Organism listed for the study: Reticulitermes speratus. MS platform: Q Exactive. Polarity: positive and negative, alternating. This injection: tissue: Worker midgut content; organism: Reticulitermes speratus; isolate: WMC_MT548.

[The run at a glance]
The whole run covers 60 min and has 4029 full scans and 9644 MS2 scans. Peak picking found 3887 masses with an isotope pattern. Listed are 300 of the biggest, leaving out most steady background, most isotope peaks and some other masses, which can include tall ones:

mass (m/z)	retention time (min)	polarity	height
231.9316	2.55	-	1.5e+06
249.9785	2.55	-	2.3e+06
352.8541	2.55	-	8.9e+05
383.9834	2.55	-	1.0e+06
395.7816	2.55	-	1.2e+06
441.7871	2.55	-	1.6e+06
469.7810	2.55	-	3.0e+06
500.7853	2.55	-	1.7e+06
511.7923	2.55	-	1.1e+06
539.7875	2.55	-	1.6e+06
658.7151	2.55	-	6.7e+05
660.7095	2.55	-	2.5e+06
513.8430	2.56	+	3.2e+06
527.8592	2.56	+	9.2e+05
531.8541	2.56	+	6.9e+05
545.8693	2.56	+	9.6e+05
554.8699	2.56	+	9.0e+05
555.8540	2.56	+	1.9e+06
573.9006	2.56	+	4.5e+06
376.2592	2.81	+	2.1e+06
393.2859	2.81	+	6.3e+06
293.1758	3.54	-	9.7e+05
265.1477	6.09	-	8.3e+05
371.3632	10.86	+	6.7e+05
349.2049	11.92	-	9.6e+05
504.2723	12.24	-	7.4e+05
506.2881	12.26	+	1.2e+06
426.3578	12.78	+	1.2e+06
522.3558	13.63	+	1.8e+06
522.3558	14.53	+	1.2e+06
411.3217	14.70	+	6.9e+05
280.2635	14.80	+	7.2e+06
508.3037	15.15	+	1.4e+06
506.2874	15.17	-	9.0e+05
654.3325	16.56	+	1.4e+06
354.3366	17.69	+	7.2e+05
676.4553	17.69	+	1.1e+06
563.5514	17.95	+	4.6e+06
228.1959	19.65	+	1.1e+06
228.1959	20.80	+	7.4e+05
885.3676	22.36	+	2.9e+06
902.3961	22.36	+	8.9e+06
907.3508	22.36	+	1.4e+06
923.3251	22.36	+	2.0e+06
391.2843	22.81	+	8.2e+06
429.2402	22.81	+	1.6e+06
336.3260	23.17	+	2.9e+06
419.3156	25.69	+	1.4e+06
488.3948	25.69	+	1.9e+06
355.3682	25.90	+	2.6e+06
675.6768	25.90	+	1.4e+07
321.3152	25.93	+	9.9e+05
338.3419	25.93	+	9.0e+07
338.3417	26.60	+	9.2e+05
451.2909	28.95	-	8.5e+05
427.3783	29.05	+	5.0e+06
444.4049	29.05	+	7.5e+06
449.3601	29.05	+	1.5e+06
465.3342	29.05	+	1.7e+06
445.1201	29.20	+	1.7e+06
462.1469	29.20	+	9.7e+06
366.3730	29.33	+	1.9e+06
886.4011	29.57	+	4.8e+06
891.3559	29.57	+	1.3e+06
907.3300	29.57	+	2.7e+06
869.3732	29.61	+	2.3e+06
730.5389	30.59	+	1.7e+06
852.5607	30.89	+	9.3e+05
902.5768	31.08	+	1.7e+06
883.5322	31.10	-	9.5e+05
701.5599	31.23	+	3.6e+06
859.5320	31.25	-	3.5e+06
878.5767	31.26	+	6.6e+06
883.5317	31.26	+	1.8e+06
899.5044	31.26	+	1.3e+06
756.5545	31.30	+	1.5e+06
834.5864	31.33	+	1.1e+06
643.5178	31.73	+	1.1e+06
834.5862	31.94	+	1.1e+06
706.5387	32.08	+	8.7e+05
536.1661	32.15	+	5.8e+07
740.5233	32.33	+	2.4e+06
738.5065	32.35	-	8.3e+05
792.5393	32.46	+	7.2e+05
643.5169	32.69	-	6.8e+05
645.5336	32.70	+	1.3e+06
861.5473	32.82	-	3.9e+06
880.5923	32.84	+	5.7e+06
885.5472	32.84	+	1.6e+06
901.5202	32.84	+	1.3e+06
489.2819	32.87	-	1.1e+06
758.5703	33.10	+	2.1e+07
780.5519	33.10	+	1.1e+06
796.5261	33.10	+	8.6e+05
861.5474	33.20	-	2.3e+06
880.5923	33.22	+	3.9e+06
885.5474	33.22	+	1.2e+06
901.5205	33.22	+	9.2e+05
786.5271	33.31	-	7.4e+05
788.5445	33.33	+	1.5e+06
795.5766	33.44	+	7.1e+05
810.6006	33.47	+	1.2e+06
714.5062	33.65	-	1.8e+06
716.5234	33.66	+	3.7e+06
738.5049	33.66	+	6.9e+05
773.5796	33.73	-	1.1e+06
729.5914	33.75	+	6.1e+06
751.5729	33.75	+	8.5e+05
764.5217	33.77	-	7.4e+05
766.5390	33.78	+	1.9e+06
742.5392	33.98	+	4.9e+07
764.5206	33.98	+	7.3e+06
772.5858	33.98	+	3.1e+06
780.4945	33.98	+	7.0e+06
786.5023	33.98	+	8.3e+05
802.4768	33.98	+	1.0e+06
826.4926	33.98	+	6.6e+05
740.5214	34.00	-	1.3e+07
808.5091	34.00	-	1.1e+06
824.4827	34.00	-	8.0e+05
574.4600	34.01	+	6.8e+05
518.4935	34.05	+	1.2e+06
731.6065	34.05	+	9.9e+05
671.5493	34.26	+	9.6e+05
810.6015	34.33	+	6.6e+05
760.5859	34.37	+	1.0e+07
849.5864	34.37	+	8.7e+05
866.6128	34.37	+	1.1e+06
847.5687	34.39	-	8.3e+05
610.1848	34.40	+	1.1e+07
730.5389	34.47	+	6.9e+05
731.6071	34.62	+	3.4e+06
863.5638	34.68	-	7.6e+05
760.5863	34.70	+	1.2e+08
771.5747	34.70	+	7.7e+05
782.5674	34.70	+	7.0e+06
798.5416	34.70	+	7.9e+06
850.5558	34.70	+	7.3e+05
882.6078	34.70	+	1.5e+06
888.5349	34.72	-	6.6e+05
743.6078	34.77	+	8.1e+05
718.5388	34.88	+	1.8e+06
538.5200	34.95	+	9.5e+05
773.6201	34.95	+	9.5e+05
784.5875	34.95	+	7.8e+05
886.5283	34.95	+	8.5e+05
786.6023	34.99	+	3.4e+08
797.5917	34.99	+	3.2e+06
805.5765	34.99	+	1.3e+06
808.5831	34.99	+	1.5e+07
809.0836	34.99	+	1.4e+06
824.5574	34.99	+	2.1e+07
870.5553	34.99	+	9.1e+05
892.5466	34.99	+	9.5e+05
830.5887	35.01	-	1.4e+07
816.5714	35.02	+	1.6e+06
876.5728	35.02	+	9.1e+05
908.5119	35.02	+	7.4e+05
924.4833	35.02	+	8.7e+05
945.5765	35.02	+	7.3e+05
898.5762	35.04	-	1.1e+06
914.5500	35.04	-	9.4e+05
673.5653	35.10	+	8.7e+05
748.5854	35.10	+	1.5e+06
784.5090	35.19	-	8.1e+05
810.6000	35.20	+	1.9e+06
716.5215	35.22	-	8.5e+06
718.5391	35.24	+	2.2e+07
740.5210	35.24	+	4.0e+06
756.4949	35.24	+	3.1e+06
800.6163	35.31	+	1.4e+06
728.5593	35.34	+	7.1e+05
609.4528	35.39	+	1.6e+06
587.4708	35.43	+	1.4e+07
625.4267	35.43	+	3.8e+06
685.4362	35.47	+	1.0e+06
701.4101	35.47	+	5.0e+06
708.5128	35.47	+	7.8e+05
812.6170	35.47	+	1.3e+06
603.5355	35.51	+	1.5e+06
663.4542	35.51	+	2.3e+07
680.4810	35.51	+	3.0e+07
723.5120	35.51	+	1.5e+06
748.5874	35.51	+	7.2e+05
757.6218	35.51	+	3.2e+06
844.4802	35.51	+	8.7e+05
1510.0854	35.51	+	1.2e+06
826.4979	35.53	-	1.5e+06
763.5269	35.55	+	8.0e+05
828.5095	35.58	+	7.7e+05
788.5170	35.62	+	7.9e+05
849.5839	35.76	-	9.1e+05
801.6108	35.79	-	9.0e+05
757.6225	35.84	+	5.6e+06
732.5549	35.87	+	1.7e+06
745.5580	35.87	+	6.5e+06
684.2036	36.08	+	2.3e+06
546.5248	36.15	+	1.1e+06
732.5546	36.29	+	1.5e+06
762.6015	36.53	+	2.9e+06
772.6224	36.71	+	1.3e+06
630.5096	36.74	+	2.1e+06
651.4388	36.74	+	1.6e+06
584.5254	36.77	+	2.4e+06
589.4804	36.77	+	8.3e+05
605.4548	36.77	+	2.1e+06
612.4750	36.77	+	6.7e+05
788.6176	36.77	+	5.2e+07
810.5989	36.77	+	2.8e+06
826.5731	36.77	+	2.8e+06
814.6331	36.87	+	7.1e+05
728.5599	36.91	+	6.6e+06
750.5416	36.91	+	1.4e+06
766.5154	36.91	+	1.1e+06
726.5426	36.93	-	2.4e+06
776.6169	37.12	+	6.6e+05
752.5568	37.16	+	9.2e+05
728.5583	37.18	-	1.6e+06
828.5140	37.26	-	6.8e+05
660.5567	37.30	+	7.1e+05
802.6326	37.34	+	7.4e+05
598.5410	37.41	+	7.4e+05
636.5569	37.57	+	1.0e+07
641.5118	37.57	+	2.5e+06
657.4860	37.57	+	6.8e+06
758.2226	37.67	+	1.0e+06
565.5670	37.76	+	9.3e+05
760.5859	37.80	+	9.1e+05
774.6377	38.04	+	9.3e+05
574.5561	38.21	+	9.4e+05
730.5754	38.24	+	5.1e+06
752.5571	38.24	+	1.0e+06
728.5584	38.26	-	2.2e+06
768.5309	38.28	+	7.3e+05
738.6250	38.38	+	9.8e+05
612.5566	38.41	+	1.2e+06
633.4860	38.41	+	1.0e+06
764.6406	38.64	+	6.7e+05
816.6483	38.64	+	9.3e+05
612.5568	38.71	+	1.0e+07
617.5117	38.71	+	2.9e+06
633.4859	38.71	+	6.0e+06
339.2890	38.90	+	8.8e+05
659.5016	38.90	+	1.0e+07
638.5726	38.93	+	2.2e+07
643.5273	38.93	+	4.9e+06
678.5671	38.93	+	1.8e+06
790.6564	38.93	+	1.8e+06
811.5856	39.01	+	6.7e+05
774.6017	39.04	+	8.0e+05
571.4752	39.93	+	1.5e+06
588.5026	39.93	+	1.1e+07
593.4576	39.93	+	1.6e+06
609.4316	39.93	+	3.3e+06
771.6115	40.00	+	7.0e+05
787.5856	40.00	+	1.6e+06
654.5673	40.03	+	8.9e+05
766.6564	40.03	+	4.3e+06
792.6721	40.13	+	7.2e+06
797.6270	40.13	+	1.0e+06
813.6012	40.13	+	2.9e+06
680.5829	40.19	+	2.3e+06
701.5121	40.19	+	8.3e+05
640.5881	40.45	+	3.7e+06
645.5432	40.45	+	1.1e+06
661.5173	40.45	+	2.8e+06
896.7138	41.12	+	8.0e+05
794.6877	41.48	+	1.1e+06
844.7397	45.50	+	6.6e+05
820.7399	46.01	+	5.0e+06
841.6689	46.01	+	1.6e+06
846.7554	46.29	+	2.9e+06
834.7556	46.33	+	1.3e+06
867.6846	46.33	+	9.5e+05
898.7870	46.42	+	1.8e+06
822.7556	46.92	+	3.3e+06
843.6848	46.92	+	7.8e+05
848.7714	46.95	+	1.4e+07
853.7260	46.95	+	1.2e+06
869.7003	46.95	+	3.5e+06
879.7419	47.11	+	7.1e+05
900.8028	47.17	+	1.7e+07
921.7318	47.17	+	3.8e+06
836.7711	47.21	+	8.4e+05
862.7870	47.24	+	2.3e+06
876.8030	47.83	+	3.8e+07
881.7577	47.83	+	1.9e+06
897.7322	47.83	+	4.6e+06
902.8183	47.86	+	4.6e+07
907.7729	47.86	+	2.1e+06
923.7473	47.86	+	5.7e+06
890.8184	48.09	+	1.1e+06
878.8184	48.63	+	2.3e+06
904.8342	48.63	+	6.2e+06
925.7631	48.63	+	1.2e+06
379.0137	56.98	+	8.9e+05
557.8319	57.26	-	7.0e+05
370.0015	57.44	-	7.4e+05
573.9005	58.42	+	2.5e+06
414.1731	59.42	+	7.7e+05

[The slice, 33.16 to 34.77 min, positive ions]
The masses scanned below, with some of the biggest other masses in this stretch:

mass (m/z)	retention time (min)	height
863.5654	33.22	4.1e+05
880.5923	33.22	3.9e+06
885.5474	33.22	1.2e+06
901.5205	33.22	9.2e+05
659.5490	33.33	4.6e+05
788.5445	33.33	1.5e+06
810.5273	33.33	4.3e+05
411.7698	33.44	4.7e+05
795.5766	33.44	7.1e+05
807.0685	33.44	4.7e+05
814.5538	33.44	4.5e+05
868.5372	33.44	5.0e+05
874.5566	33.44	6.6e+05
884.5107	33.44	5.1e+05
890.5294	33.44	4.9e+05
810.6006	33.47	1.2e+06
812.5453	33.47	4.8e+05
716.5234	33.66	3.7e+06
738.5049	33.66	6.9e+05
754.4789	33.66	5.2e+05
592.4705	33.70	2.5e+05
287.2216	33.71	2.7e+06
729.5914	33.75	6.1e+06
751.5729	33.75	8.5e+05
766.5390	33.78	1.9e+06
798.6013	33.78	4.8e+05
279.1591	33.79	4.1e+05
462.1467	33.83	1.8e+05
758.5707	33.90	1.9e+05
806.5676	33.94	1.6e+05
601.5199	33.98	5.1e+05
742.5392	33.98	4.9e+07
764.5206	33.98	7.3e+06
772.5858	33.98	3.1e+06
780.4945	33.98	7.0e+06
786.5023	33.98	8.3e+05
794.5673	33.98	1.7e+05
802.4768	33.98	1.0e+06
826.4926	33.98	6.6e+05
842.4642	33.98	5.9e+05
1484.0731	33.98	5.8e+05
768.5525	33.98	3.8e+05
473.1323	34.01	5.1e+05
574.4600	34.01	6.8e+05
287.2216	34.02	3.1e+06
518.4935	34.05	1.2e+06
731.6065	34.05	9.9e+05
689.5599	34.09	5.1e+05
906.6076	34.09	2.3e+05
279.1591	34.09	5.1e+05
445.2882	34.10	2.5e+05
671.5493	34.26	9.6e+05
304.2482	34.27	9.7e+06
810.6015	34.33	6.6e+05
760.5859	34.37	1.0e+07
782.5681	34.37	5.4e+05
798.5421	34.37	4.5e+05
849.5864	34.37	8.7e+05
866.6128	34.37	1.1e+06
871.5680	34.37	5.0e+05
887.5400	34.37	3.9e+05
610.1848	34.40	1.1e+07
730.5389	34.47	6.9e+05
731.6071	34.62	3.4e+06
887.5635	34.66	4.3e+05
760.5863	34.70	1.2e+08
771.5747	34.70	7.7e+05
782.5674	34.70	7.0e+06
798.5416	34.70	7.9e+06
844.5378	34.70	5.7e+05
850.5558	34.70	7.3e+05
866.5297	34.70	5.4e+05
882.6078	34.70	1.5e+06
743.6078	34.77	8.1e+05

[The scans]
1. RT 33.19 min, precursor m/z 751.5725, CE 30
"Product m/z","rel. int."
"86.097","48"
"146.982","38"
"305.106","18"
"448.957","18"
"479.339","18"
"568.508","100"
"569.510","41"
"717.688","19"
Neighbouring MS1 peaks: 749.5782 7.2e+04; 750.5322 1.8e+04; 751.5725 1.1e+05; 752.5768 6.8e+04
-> Ion C41H81N2NaO6P+, likely [M+Na]+ of C41H81N2O6P; structure open.

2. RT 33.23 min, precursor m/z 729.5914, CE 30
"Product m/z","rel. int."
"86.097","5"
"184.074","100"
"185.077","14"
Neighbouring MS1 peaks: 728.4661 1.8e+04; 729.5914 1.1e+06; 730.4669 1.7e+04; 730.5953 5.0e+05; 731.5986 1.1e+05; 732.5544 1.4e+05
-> Elutes with scan 1, and the two masses fit one molecule, C41H81N2O6P, as [M+Na]+ there and [M+H]+ here. Level 3: SM 36:2;O2 | C41H81N2O6P | [M+H]+.

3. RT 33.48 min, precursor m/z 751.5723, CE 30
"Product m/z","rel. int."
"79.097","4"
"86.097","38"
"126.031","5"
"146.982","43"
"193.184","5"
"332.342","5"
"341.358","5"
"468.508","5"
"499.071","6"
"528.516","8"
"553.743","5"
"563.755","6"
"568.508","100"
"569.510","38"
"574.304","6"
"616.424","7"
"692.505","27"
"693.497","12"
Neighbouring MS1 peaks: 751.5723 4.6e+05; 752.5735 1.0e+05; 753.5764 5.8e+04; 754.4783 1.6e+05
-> This mass peaks at the same time as that of scan 2, and together they fit one molecule, C41H81N2O6P, as [M+H]+ there and [M+Na]+ here. The ion is then C41H81N2NaO6P+.

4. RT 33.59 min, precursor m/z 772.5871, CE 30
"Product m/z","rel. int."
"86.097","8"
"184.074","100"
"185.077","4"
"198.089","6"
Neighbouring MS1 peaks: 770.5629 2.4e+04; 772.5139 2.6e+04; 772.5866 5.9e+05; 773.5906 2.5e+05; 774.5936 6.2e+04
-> Composition C43H83NO8P+; not identified further.

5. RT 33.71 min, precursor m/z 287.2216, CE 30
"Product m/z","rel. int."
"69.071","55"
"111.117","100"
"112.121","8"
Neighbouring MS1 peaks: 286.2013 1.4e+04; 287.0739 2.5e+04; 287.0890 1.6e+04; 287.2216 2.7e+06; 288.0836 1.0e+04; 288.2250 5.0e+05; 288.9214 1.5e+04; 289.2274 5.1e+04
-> Neutral formula C16H30O4 ([M+H]+); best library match 2,2,4-Trimethyl-1,3-pentadienol diisobutyrate, SMILES CC(C)C(=O)OCC(C)(C)C(OC(=O)C(C)C)C(C)C.

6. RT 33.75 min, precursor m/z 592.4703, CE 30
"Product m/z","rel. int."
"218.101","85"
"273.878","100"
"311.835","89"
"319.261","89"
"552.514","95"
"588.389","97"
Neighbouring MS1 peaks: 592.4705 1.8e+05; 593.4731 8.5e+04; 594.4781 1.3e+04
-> Composition C34H67KNO4+; not identified further. Another ion of the same compound would help confirm this. Much of the strong signal is not assigned to this ion.

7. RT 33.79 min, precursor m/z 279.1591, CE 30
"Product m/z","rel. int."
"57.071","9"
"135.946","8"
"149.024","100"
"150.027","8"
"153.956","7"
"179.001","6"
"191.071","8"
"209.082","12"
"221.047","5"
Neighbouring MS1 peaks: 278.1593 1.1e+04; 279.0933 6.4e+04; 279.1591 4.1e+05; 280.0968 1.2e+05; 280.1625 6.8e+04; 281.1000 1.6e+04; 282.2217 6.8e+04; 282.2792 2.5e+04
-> Ion C16H23O4+, likely [M+H]+ of C16H22O4; structure open.
Candidates for C16H22O4 [M+H]+, with the chance of each: Dibutyl phthalate, CCCCOC(=O)c1ccccc1C(=O)OCCCC: 6%; Octyl hydrogen phthalate, CCCCCCCCOC(=O)c1ccccc1C(=O)O: 5%; Diisobutyl phthalate, CC(C)COC(=O)c1ccccc1C(=O)OCC(C)C: 4%; not listed: 85%

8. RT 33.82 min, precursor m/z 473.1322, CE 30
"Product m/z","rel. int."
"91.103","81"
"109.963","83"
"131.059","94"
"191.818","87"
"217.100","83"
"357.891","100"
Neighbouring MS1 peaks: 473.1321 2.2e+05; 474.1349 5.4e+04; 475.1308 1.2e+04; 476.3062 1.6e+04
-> Composition C21H26KN2O8+; not identified further. Another ion of the same compound would help confirm this. Much of the strong signal is not assigned to this ion.

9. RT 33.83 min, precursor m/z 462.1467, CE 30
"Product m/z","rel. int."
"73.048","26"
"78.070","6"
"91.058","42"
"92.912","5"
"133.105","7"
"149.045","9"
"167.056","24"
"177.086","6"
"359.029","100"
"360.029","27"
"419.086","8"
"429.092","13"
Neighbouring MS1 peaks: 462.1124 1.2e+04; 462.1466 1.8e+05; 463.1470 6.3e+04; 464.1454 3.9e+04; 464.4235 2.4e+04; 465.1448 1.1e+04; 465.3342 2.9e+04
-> Reads as siloxane background ion.

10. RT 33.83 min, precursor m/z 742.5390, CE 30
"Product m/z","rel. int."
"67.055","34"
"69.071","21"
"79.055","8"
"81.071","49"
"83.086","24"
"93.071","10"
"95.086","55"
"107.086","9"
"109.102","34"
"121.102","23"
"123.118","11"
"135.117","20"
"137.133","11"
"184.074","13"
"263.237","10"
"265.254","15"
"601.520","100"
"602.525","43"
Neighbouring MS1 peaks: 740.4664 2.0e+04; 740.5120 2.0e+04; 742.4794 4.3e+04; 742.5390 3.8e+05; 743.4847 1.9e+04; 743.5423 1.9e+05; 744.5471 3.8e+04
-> Composition C41H77NO8P+; not identified further. Class: Glycerophospholipids.

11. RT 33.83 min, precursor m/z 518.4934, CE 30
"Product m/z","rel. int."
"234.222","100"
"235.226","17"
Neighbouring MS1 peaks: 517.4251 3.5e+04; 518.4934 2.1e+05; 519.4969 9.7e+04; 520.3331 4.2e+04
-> Formula candidates: C34H64NO2+ 0.89.

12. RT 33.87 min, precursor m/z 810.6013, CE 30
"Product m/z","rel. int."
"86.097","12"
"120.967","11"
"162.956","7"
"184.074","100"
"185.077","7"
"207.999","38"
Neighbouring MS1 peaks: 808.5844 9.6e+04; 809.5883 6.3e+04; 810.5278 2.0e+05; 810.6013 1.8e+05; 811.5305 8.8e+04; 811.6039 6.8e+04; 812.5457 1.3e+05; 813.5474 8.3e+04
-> Ion C46H85NO8P+, likely [M+H]+ of C46H84NO8P; structure open. Class: Glycerophospholipids. The spectrum may be mixed.

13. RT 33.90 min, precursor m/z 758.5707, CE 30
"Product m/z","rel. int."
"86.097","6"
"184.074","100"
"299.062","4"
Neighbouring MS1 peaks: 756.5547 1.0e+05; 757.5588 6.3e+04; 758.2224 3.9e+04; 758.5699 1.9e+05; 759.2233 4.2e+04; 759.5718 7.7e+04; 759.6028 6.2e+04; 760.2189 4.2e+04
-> phosphatidylcholine; PC 34:2; C42H80NO8P; [M+H]+. Only the total of carbons and double bonds is known.

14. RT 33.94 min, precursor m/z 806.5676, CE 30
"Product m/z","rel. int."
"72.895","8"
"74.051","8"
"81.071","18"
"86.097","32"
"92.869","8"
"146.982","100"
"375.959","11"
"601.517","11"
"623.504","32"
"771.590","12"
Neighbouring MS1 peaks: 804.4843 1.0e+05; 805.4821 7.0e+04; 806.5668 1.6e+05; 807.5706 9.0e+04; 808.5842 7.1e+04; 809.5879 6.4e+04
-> Ion formula probably C44H82NNaO8P+.

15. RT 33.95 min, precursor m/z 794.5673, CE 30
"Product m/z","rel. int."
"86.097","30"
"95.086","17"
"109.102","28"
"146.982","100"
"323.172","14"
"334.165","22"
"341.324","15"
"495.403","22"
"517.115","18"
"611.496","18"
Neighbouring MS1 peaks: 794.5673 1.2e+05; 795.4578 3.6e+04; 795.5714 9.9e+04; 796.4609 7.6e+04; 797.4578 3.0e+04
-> Ion C43H82NNaO8P+, likely [M+Na]+ of C43H82NO8P; structure open.

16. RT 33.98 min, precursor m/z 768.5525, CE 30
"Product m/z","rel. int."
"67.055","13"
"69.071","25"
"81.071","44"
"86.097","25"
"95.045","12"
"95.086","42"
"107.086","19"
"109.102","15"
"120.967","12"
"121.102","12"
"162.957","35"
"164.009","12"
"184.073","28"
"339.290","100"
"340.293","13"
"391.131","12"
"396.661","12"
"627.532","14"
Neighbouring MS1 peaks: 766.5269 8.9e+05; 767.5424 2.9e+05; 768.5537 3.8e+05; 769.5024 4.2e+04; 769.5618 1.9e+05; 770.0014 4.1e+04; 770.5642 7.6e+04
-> Ion formula probably C43H79NO8P+.

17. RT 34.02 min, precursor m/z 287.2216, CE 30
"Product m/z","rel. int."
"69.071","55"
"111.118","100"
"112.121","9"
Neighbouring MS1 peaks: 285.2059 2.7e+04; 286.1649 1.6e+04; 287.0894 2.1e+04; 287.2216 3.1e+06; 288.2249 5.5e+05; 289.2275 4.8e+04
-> [M+H]+, C16H30O4, CC(C)C(=O)OCC(C)(C)C(OC(=O)C(C)C)C(C)C, 2,2,4-Trimethyl-1,3-pentadienol diisobutyrate [level 2] A positional isomer or stereoisomer could give the same spectrum.

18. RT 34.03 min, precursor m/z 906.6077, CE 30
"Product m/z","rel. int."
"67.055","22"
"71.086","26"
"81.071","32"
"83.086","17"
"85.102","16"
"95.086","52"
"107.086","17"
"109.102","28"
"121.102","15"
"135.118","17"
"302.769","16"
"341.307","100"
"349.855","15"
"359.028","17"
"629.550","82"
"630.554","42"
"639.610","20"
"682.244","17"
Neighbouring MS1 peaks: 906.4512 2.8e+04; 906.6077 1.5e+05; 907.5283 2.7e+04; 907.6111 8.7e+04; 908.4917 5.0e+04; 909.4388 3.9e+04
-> Level 3: PI 38:3 | C47H85O13P | [M+NH4]+. Only the total of carbons and double bonds is known.

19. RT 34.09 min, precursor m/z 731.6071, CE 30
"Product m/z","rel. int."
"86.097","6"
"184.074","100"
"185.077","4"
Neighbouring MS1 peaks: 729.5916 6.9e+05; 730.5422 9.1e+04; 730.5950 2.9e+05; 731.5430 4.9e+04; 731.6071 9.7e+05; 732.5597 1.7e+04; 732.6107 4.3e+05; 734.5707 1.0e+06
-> sphingomyelin; SM 36:1;O2; C41H83N2O6P; [M+H]+.

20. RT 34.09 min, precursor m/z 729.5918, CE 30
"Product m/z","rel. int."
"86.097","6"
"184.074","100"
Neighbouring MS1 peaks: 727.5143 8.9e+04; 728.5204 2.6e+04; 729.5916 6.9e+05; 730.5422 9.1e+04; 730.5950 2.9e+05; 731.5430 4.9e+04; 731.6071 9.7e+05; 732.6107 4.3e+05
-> This mass peaks at the same time as that of scan 1, and the two masses fit one molecule, C41H81N2O6P, as [M+Na]+ there and [M+H]+ here. Level 3: SM 36:2;O2 | C41H81N2O6P | [M+H]+. Only the total of carbons and double bonds is known.

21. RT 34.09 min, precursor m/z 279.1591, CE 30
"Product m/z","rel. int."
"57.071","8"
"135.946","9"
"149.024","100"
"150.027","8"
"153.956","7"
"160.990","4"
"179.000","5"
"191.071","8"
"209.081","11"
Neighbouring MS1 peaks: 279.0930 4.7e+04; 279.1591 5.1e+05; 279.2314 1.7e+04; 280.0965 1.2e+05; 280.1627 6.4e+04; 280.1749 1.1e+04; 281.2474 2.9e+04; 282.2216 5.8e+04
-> Ion C16H23O4+, likely [M+H]+ of C16H22O4; structure open.

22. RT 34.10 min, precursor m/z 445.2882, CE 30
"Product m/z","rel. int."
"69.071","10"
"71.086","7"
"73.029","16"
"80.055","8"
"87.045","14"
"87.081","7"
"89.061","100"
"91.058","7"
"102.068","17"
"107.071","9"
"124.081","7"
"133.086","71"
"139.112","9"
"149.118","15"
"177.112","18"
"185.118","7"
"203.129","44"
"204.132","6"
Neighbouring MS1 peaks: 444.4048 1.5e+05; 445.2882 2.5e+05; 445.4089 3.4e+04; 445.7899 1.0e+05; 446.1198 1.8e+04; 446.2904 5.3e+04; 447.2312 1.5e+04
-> Unassigned.

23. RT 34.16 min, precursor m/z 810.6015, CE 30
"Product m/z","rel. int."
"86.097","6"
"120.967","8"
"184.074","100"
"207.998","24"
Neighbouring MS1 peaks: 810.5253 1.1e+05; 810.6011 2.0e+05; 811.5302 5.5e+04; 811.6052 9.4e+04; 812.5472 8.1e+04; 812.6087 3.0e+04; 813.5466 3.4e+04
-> phosphatidylcholine; PC 38:4; C46H84NO8P; [M+H]+. Sum composition; the individual chains are not resolved.

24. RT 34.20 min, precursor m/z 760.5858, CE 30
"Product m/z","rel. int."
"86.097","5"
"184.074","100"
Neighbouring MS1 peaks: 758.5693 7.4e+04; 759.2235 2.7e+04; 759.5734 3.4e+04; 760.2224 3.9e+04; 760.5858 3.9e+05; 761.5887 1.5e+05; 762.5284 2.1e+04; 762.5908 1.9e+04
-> PC 34:1, C42H82NO8P, [M+H]+; phosphatidylcholine by its class-specific fragments.

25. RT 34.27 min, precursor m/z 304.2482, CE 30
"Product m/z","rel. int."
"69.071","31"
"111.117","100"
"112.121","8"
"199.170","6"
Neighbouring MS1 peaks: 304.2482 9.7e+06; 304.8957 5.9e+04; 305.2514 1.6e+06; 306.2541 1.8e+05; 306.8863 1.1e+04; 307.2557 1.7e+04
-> [M+NH4]+ of C16H30O4, probably 2,2,4-Trimethyl-1,3-pentadienol diisobutyrate, CC(C)C(=O)OCC(C)(C)C(OC(=O)C(C)C)C(C)C.
Candidates for C16H30O4 [M+NH4]+, with the chance of each: 2,2,4-Trimethyl-1,3-pentadienol diisobutyrate, CC(C)C(=O)OCC(C)(C)C(OC(=O)C(C)C)C(C)C: 87%; (3-butanoyloxy-2,2,4-trimethylpentyl) butanoate, CCCC(=O)OCC(C)(C)C(OC(=O)CCC)C(C)C: 4%; not listed: 9%

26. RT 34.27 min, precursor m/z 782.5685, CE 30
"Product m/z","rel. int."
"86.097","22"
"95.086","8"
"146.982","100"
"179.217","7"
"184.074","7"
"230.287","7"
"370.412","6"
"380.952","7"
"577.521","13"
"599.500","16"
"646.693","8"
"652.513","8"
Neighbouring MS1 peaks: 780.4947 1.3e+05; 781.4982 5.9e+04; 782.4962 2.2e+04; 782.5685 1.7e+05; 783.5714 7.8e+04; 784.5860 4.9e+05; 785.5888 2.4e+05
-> Comes out with scan 24, and the two masses fit one molecule, C42H82NO8P, as [M+H]+ there and [M+Na]+ here. Probably PC 34:1, C42H82NO8P, as [M+Na]+.

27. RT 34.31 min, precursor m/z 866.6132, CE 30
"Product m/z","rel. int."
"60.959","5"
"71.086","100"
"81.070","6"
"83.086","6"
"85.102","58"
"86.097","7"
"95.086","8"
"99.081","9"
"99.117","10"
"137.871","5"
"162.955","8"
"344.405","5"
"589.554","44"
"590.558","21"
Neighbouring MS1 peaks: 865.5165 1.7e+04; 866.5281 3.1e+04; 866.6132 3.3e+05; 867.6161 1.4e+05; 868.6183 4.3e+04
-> Not annotated.

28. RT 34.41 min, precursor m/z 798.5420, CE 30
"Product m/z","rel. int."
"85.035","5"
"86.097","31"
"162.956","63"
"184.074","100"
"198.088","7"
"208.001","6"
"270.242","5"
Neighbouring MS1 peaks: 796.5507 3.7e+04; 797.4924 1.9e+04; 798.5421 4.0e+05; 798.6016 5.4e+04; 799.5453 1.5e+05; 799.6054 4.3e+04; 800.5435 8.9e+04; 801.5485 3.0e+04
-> This mass peaks at the same time as that of scan 24, and the two masses fit one molecule, C42H82NO8P, as [M+H]+ there and [M+K]+ here. That would make the ion C42H82KNO8P+.

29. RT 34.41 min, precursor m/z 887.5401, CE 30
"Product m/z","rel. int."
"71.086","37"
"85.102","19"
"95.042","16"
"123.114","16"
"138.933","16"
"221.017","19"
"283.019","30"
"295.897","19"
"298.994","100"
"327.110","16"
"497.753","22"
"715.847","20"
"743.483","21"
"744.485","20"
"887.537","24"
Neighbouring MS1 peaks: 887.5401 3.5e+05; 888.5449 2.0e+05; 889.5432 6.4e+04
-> Unknown.

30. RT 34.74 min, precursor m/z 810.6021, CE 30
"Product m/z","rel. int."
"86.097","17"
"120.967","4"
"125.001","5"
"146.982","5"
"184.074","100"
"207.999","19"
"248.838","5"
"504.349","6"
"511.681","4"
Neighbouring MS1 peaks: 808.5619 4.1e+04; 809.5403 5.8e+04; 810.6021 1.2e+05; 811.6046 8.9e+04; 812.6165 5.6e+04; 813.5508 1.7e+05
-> Ion C46H85NO8P+, likely [M+H]+ of C46H84NO8P; structure open. This scan alone may not settle the call.

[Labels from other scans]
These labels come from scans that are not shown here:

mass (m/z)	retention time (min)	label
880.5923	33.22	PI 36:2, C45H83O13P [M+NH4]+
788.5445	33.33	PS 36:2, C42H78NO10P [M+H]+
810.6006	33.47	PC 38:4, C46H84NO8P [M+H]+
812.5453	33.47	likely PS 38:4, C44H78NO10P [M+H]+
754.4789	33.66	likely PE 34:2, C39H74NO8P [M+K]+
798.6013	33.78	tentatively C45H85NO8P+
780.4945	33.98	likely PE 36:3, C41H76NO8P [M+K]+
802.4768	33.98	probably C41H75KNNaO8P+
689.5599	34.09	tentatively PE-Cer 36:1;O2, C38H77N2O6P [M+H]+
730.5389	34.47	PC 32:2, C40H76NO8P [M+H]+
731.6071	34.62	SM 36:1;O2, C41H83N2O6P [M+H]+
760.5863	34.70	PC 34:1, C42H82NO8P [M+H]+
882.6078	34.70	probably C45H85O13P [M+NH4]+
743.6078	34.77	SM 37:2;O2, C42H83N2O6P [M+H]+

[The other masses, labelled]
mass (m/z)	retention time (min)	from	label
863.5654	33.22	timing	probably [M+H]+ of the molecule that gives 880.5923 (PI 36:2)
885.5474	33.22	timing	probably [M+Na]+ of the molecule that gives 880.5923 (PI 36:2)
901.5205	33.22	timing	probably [M+K]+ of the molecule that gives 880.5923 (PI 36:2)
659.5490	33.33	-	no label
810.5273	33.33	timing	probably [M+Na]+ of the molecule that gives 788.5445 (PS 36:2)
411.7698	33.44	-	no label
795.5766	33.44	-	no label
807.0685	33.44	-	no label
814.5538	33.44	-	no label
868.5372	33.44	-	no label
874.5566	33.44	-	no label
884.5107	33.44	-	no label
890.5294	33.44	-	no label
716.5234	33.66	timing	probably [M+H]+ of the molecule that gives 754.4789 (likely PE 34:2)
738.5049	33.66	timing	probably [M+Na]+ of the molecule that gives 754.4789 (likely PE 34:2)
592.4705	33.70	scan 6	probably C34H67KNO4+ (the spectrum may be mixed)
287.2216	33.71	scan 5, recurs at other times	putatively 2,2,4-Trimethyl-1,3-pentadienol diisobutyrate, C16H30O4 [M+H]+, usually a lab contaminant (perhaps background, or a peak's tail)
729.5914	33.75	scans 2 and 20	SM 36:2;O2, C41H81N2O6P [M+H]+
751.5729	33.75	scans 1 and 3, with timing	probably [M+Na]+ of the molecule that gives 729.5914 (SM 36:2;O2)
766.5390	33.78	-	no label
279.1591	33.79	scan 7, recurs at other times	probably C16H22O4 [M+H]+ (perhaps background, or a peak's tail)
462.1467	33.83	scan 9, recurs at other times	probably a siloxane background ion (perhaps background, or a peak's tail)
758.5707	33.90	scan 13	PC 34:2, C42H80NO8P [M+H]+
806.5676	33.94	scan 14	tentatively C44H82NNaO8P+
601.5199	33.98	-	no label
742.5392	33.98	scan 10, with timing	probably [M+H]+ of the molecule that gives 780.4945 (likely PE 36:3)
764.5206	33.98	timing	probably [M+Na]+ of the molecule that gives 780.4945 (likely PE 36:3)
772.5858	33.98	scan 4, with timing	probably [M+H]+ of the molecule that gives 794.5673 (C43H82NO8P)
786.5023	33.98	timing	probably [M+2Na-H]+ of the molecule that gives 780.4945 (likely PE 36:3)
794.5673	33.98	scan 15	probably C43H82NO8P [M+Na]+
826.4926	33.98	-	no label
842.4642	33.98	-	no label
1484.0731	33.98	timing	probably [2M+H]+ of the molecule that gives 780.4945 (likely PE 36:3)
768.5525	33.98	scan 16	tentatively C43H79NO8P+
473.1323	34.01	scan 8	probably C21H26KN2O8+ (the spectrum may be mixed)
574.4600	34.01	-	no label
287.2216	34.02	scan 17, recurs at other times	putatively 2,2,4-Trimethyl-1,3-pentadienol diisobutyrate, C16H30O4 [M+H]+, usually a lab contaminant (perhaps background, or a peak's tail)
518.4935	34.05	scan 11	no label
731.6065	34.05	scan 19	SM 36:1;O2, C41H83N2O6P [M+H]+
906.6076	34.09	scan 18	PI 38:3, C47H85O13P [M+NH4]+
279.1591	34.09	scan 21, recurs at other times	probably C16H22O4 [M+H]+ (perhaps background, or a peak's tail)
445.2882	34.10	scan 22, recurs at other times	no label (perhaps background, or a peak's tail)
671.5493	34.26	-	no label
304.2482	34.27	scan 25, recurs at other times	likely 2,2,4-Trimethyl-1,3-pentadienol diisobutyrate, C16H30O4 [M+NH4]+, usually a lab contaminant (perhaps background, or a peak's tail)
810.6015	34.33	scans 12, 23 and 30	PC 38:4, C46H84NO8P [M+H]+
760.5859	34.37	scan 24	PC 34:1, C42H82NO8P [M+H]+
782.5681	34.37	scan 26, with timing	probably [M+Na]+ of the molecule that gives 760.5859 (PC 34:1)
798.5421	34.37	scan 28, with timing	probably [M+K]+ of the molecule that gives 760.5859 (PC 34:1)
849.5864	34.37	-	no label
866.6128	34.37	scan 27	no label
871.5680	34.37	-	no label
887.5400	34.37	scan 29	no label
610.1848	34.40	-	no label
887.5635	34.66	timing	probably [M+Na]+ of the molecule that gives 882.6078 (C45H85O13P)
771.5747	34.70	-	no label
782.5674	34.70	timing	probably [M+Na]+ of the molecule that gives 760.5863 (PC 34:1)
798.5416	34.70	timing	probably [M+K]+ of the molecule that gives 760.5863 (PC 34:1)
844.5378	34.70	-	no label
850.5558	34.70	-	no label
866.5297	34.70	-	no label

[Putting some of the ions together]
- At 33.22 min, 4 masses probably come from one molecule, PI 36:2 (C45H83O13P): 880.5923 [M+NH4]+, 863.5654 [M+H]+, 885.5474 [M+Na]+ and 901.5205 [M+K]+.
- At 33.33 min, 2 masses probably come from one molecule, PS 36:2 (C42H78NO10P): 788.5445 [M+H]+ and 810.5273 [M+Na]+.
- At 33.66 min, 3 masses probably come from one molecule, likely PE 34:2 (C39H74NO8P): 754.4789 [M+K]+, 716.5234 [M+H]+ and 738.5049 [M+Na]+.
- At 33.75 min, 2 masses probably come from one molecule, SM 36:2;O2 (C41H81N2O6P): 729.5914 [M+H]+ and 751.5729 [M+Na]+.
- At 33.98 min, 5 masses probably come from one molecule, likely PE 36:3 (C41H76NO8P): 780.4945 [M+K]+, 742.5392 [M+H]+, 764.5206 [M+Na]+, 786.5023 [M+2Na-H]+ and 1484.0731 [2M+H]+.
- At 33.98 min, 2 masses probably come from one molecule, C43H82NO8P: 794.5673 [M+Na]+ and 772.5858 [M+H]+.
- At 34.37 min, 3 masses probably come from one molecule, PC 34:1 (C42H82NO8P): 760.5859 [M+H]+, 782.5681 [M+Na]+ and 798.5421 [M+K]+.
- At 34.70 min, 3 masses probably come from one molecule, PC 34:1 (C42H82NO8P): 760.5863 [M+H]+, 782.5674 [M+Na]+ and 798.5416 [M+K]+.
- At 34.70 min, 2 masses probably come from one molecule, C45H85O13P: 882.6078 [M+NH4]+ and 887.5635 [M+Na]+.